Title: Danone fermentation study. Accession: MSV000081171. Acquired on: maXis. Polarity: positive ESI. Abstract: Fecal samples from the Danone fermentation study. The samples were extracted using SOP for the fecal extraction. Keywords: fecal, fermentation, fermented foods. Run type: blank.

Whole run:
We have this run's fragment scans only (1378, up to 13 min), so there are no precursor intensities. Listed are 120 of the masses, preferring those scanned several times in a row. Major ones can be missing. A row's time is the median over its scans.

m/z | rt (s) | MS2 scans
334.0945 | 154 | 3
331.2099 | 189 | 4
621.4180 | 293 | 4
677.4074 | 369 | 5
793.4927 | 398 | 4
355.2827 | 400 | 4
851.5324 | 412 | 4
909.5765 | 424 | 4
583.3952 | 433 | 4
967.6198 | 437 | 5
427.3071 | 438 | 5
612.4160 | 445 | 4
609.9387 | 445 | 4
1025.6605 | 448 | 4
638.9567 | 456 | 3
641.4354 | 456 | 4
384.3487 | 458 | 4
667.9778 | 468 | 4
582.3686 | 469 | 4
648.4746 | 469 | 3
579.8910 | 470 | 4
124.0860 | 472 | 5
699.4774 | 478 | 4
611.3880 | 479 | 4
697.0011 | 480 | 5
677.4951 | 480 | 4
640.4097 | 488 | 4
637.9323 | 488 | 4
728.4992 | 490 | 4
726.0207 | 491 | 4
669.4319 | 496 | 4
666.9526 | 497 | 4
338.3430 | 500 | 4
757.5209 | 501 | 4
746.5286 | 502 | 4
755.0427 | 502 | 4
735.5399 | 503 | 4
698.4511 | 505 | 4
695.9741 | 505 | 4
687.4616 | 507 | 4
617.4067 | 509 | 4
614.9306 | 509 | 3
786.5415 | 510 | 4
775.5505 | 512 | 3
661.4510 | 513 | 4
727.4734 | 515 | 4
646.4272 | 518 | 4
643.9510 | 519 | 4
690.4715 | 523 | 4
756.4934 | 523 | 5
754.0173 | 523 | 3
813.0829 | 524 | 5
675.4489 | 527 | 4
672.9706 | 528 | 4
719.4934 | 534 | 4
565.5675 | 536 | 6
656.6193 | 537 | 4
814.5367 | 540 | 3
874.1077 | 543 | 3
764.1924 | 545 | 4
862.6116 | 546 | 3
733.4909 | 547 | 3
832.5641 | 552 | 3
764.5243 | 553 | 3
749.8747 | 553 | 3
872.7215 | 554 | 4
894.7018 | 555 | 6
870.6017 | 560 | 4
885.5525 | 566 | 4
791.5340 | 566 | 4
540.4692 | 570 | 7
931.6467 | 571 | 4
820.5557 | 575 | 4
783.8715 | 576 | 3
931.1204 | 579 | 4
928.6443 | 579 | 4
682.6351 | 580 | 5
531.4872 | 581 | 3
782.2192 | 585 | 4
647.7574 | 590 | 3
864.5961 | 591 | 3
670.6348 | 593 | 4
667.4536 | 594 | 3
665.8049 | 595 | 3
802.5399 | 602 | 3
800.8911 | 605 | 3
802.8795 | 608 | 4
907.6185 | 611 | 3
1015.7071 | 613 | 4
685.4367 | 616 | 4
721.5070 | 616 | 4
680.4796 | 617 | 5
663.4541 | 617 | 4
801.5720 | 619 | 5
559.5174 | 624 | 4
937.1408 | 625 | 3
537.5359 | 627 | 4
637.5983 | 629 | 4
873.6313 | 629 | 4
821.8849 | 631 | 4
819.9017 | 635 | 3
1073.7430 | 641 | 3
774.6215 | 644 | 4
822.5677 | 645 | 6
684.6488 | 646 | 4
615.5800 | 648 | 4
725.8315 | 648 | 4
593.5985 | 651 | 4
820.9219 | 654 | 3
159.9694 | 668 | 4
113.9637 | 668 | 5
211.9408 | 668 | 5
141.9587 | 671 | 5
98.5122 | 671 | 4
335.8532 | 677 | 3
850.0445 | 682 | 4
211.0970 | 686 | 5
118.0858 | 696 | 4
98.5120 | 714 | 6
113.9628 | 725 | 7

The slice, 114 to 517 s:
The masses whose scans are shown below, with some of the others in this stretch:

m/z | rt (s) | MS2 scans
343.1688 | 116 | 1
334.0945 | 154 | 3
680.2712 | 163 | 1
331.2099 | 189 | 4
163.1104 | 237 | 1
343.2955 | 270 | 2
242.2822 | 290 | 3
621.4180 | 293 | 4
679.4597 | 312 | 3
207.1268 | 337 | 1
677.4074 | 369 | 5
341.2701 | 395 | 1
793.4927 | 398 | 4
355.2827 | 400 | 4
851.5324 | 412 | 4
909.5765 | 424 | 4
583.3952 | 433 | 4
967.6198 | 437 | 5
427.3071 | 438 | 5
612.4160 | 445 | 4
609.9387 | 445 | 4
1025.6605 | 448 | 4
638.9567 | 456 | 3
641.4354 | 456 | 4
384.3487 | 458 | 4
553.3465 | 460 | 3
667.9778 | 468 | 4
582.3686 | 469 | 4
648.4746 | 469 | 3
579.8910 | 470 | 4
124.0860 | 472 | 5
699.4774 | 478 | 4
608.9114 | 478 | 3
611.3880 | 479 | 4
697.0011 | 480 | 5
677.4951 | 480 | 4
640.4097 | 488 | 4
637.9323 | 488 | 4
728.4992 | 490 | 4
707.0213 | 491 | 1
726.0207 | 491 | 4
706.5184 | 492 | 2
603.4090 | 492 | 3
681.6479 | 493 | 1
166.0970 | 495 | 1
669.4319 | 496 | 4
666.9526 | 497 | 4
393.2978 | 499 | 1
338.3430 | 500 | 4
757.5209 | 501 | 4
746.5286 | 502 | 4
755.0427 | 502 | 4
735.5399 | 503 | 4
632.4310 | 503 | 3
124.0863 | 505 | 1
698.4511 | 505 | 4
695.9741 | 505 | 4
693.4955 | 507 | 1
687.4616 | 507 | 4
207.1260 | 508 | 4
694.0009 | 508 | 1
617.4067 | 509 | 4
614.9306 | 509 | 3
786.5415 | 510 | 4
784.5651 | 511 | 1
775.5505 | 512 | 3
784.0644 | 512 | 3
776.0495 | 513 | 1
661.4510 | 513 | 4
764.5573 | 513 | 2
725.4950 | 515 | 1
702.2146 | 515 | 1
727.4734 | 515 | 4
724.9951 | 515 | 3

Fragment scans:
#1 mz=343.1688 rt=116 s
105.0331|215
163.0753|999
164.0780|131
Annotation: Ranked ion formulas (unconfirmed): C24H23O2+, score 0.46.

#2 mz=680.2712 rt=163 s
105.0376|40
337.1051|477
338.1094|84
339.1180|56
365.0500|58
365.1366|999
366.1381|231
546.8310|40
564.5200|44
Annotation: Ranked ion formulas (unconfirmed): C36H42NO12+, score 0.31.

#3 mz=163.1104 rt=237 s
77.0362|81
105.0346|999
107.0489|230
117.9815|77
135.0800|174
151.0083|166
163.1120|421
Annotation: Neutral losses: C2H4 to 135.0800, C4H8 to 107.0489.

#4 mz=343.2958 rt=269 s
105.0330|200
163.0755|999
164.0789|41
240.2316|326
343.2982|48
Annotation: Composition C19H39N2O3+; not identified further. Confidence 0.99.
Fragment ions: 105.0330 C7H5O+; 163.0755 C10H11O2+; 240.2316 C15H30NO+ (C4H9NO2 lost); 343.2982 C19H39N2O3+ precursor

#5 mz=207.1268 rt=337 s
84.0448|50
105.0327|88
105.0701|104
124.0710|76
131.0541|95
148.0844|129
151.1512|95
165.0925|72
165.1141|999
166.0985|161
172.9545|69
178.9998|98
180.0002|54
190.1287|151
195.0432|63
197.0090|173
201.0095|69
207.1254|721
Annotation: No annotation.

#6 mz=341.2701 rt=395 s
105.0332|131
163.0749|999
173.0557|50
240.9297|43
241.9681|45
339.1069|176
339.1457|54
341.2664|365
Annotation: Ranked ion formulas (unconfirmed): C20H37O4+, score 0.09.

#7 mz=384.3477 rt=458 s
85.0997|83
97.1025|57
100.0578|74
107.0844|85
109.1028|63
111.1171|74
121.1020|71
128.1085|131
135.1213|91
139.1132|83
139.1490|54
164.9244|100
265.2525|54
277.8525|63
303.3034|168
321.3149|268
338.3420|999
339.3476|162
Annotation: Composition C23H46NO3+; not identified further. Confidence 0.99.
Fragment ions: 111.1171 C8H15+; 121.1020 C9H13+; 265.2525 C18H33O+ (C5H13NO2 lost); 303.3034 C22H39+; 321.3149 C22H41O+ (CH5NO2 lost); 338.3420 C22H44NO+ (CH2O2 lost)

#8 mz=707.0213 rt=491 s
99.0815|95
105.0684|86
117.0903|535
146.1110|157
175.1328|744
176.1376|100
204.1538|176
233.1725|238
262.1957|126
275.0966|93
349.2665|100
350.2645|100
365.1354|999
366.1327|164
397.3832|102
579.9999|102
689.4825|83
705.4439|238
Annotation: No confident match or formula.

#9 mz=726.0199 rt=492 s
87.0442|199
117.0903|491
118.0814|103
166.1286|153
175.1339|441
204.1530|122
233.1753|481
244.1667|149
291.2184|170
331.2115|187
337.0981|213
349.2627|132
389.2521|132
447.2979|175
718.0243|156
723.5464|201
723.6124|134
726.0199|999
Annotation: Small ions: 87.0442 C4H7O2+.

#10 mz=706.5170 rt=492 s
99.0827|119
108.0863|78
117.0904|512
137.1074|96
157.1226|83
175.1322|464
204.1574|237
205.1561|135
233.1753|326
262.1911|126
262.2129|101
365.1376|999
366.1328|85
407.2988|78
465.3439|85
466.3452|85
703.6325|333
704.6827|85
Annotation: Small ions: 157.1226 C9H17O2+, 137.1074 C8H13N2+.

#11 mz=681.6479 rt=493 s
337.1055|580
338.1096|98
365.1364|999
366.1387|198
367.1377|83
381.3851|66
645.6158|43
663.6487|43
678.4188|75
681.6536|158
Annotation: Best ion formula, uncertain: C42H85N2O4+. Much of the strong signal is not assigned to this ion.

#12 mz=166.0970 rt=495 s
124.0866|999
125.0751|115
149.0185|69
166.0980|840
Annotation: Likely formula C8H11N3O ([M+H]+, ion C8H12N3O+). Confidence 0.89.
Fragment ions: 124.0866 C6H10N3+ (C2H2O lost); 166.0980 C8H12N3O+ precursor
Ranked candidates for C8H11N3O [M+H]+: CC(=O)Nc1cc(C)cc(N)n1 (in silico), p=7%; CC(=O)Nc1ccc(C)c(N)n1 (in silico), p=3%; not listed, p=90%

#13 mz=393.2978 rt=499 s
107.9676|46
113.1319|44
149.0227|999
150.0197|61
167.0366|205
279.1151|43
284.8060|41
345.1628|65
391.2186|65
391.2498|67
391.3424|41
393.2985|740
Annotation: Best ion formula, uncertain: C24H41O4+. This scan alone may not settle the call. Confidence 0.76.
Fragment ions: 113.1319 C8H17+; 149.0227 C8H5O3+; 393.2985 C24H41O4+ precursor

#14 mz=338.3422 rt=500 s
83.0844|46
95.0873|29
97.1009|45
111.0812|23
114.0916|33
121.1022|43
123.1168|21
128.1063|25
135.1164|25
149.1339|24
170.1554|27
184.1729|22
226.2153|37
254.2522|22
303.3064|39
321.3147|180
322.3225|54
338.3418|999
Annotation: Likely formula C22H43NO ([M+H]+, ion C22H44NO+). Confidence 0.96.
Fragment ions: 97.1009 C7H13+; 111.0812 C7H11O+; 114.0916 C6H12NO+; 123.1168 C9H15+; 128.1063 C7H14NO+; 135.1164 C10H15+; 226.2153 C14H28NO+ (C8H16 lost); 321.3147 C22H41O+ (NH3 lost); 338.3418 C22H44NO+ precursor

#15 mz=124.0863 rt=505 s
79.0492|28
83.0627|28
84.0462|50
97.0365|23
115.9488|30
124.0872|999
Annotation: Composition C6H10N3+; not identified further. This scan alone may not settle the call.

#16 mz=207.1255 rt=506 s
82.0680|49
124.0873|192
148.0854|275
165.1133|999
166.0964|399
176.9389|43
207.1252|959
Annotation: Composition C10H15N4O+; not identified further. Confidence 1.00.
Fragment ions: 124.0873 C6H10N3+ (C4H5NO lost); 165.1133 C8H13N4+ (C2H2O lost); 166.0964 C8H12N3O+ (C2H3N lost); 207.1252 C10H15N4O+ precursor

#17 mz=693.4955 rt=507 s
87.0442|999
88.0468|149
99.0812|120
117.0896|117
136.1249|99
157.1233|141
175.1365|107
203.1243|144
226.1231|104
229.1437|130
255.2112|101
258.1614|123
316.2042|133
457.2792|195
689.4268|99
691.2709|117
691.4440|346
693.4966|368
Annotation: Small ions: 99.0812 C6H11O+, 87.0442 C4H7O2+.

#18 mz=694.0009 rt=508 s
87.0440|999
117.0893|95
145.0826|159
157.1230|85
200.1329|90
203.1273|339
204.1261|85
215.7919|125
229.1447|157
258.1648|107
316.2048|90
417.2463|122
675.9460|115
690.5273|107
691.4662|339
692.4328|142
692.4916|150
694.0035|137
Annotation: Small ions: 157.1230 C9H17O2+, 87.0440 C4H7O2+.

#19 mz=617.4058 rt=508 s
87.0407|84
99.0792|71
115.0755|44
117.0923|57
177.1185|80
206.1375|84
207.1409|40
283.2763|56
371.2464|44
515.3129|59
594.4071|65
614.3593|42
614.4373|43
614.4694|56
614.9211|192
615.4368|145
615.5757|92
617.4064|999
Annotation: Best ion formula, uncertain: C36H57O8+. This scan alone may not settle the call.

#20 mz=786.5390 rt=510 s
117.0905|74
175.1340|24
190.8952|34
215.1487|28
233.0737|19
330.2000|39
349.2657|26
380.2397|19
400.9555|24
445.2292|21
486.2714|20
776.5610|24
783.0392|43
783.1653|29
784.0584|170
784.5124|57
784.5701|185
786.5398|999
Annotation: Best ion formula, uncertain: C46H77NO7P+. This scan alone may not settle the call.

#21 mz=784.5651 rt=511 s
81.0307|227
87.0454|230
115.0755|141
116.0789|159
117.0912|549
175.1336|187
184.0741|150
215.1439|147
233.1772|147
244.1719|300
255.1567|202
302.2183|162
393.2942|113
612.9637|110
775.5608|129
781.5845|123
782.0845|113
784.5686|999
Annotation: Small ions: 117.0912 C6H13O2+, 115.0755 C6H11O2+.

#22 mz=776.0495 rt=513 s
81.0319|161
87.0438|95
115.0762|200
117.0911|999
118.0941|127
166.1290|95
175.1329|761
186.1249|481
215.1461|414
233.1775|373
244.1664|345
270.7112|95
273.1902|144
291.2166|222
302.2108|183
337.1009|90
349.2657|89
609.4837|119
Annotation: Small ions: 117.0911 C6H13O2+, 87.0438 C4H7O2+.

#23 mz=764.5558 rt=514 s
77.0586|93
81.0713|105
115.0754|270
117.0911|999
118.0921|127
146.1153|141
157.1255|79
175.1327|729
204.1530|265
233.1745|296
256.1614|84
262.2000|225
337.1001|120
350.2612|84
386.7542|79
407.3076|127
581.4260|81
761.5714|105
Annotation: A weak lead: PC O-36:6, C44H78NO7P, [M+H]+. This scan alone may not settle the call. Confidence 0.69.
Fragment ions: 77.0586 C3H9O2+; 115.0754 C6H11O2+; 117.0911 C6H13O2+; 175.1327 C9H19O3+; 233.1745 C12H25O4+; 262.2000 C13H28NO4+

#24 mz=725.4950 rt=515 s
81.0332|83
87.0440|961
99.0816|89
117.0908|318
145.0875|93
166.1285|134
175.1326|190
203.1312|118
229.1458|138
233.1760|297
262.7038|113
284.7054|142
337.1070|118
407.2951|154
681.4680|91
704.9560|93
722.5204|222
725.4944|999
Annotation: Small ions: 87.0440 C4H7O2+.

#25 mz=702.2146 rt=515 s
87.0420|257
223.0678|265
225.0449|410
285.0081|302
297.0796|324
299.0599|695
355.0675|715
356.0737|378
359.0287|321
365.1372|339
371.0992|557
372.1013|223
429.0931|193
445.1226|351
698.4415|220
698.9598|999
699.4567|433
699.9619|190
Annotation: Likely siloxane background ion. This scan alone may not settle the call. Confidence 0.93.

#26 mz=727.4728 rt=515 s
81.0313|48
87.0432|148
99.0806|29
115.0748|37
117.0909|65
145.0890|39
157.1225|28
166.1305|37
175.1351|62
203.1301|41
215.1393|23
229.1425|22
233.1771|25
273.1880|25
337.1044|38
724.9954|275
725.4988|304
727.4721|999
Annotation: Small ions: 157.1225 C9H17O2+, 99.0806 C6H11O+, 87.0432 C4H7O2+.

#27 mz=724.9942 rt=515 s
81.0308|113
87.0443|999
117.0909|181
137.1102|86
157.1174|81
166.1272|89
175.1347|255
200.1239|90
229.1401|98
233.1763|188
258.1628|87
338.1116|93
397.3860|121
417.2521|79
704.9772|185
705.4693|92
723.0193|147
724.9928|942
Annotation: Small ions: 117.0909 C6H13O2+, 87.0443 C4H7O2+.

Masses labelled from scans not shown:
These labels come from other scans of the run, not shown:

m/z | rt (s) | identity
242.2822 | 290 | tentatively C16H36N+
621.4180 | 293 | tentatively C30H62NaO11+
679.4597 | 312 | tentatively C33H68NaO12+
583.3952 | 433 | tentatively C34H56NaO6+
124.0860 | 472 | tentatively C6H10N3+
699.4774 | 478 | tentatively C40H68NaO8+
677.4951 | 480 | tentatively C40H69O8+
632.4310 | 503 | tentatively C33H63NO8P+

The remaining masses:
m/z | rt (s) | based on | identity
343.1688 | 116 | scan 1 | unknown
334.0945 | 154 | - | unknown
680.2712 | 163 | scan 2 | unknown
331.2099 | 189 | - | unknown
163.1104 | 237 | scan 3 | unknown
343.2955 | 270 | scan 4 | C19H39N2O3+
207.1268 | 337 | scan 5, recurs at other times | unknown (perhaps background, or a peak's tail)
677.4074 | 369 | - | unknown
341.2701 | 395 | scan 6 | unknown
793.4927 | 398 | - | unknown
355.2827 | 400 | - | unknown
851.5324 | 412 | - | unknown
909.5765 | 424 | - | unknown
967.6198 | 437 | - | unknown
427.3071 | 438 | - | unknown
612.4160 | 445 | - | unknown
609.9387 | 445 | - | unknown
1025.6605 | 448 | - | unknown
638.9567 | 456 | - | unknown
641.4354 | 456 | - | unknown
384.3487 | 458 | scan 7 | C23H46NO3+
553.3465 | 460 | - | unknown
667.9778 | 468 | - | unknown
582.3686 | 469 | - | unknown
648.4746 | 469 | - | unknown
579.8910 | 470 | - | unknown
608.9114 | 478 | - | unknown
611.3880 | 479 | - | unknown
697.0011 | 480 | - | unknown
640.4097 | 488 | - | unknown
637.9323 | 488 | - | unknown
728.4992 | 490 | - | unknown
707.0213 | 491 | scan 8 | unknown
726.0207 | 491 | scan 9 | unknown
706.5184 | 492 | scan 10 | unknown
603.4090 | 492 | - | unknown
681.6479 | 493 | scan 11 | tentatively C42H85N2O4+ (the spectrum may be mixed)
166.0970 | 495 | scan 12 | probably C8H11N3O [M+H]+
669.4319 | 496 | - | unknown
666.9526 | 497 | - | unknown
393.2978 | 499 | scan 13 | tentatively C24H41O4+
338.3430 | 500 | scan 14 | probably C22H43NO [M+H]+
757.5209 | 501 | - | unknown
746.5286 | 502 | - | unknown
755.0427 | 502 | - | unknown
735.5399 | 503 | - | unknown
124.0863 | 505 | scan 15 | probably C6H10N3+
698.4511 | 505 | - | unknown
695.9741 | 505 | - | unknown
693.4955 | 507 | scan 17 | unknown
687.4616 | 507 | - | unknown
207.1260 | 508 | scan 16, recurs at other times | C10H15N4O+ (perhaps background, or a peak's tail)
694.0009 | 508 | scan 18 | unknown
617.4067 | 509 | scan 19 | tentatively C36H57O8+
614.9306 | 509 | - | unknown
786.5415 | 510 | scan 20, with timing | tentatively C46H77NO7P+, though it may just be [M+Na]+ of the molecule that gives 764.5573 (tentatively PC O-36:6)
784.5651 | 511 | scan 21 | unknown
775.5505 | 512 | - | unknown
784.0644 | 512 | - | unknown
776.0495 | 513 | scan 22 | unknown
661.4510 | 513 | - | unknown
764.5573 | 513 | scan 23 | tentatively PC O-36:6, C44H78NO7P [M+H]+
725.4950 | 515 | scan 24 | unknown
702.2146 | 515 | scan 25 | probably a siloxane background ion
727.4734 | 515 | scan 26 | unknown
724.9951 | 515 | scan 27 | unknown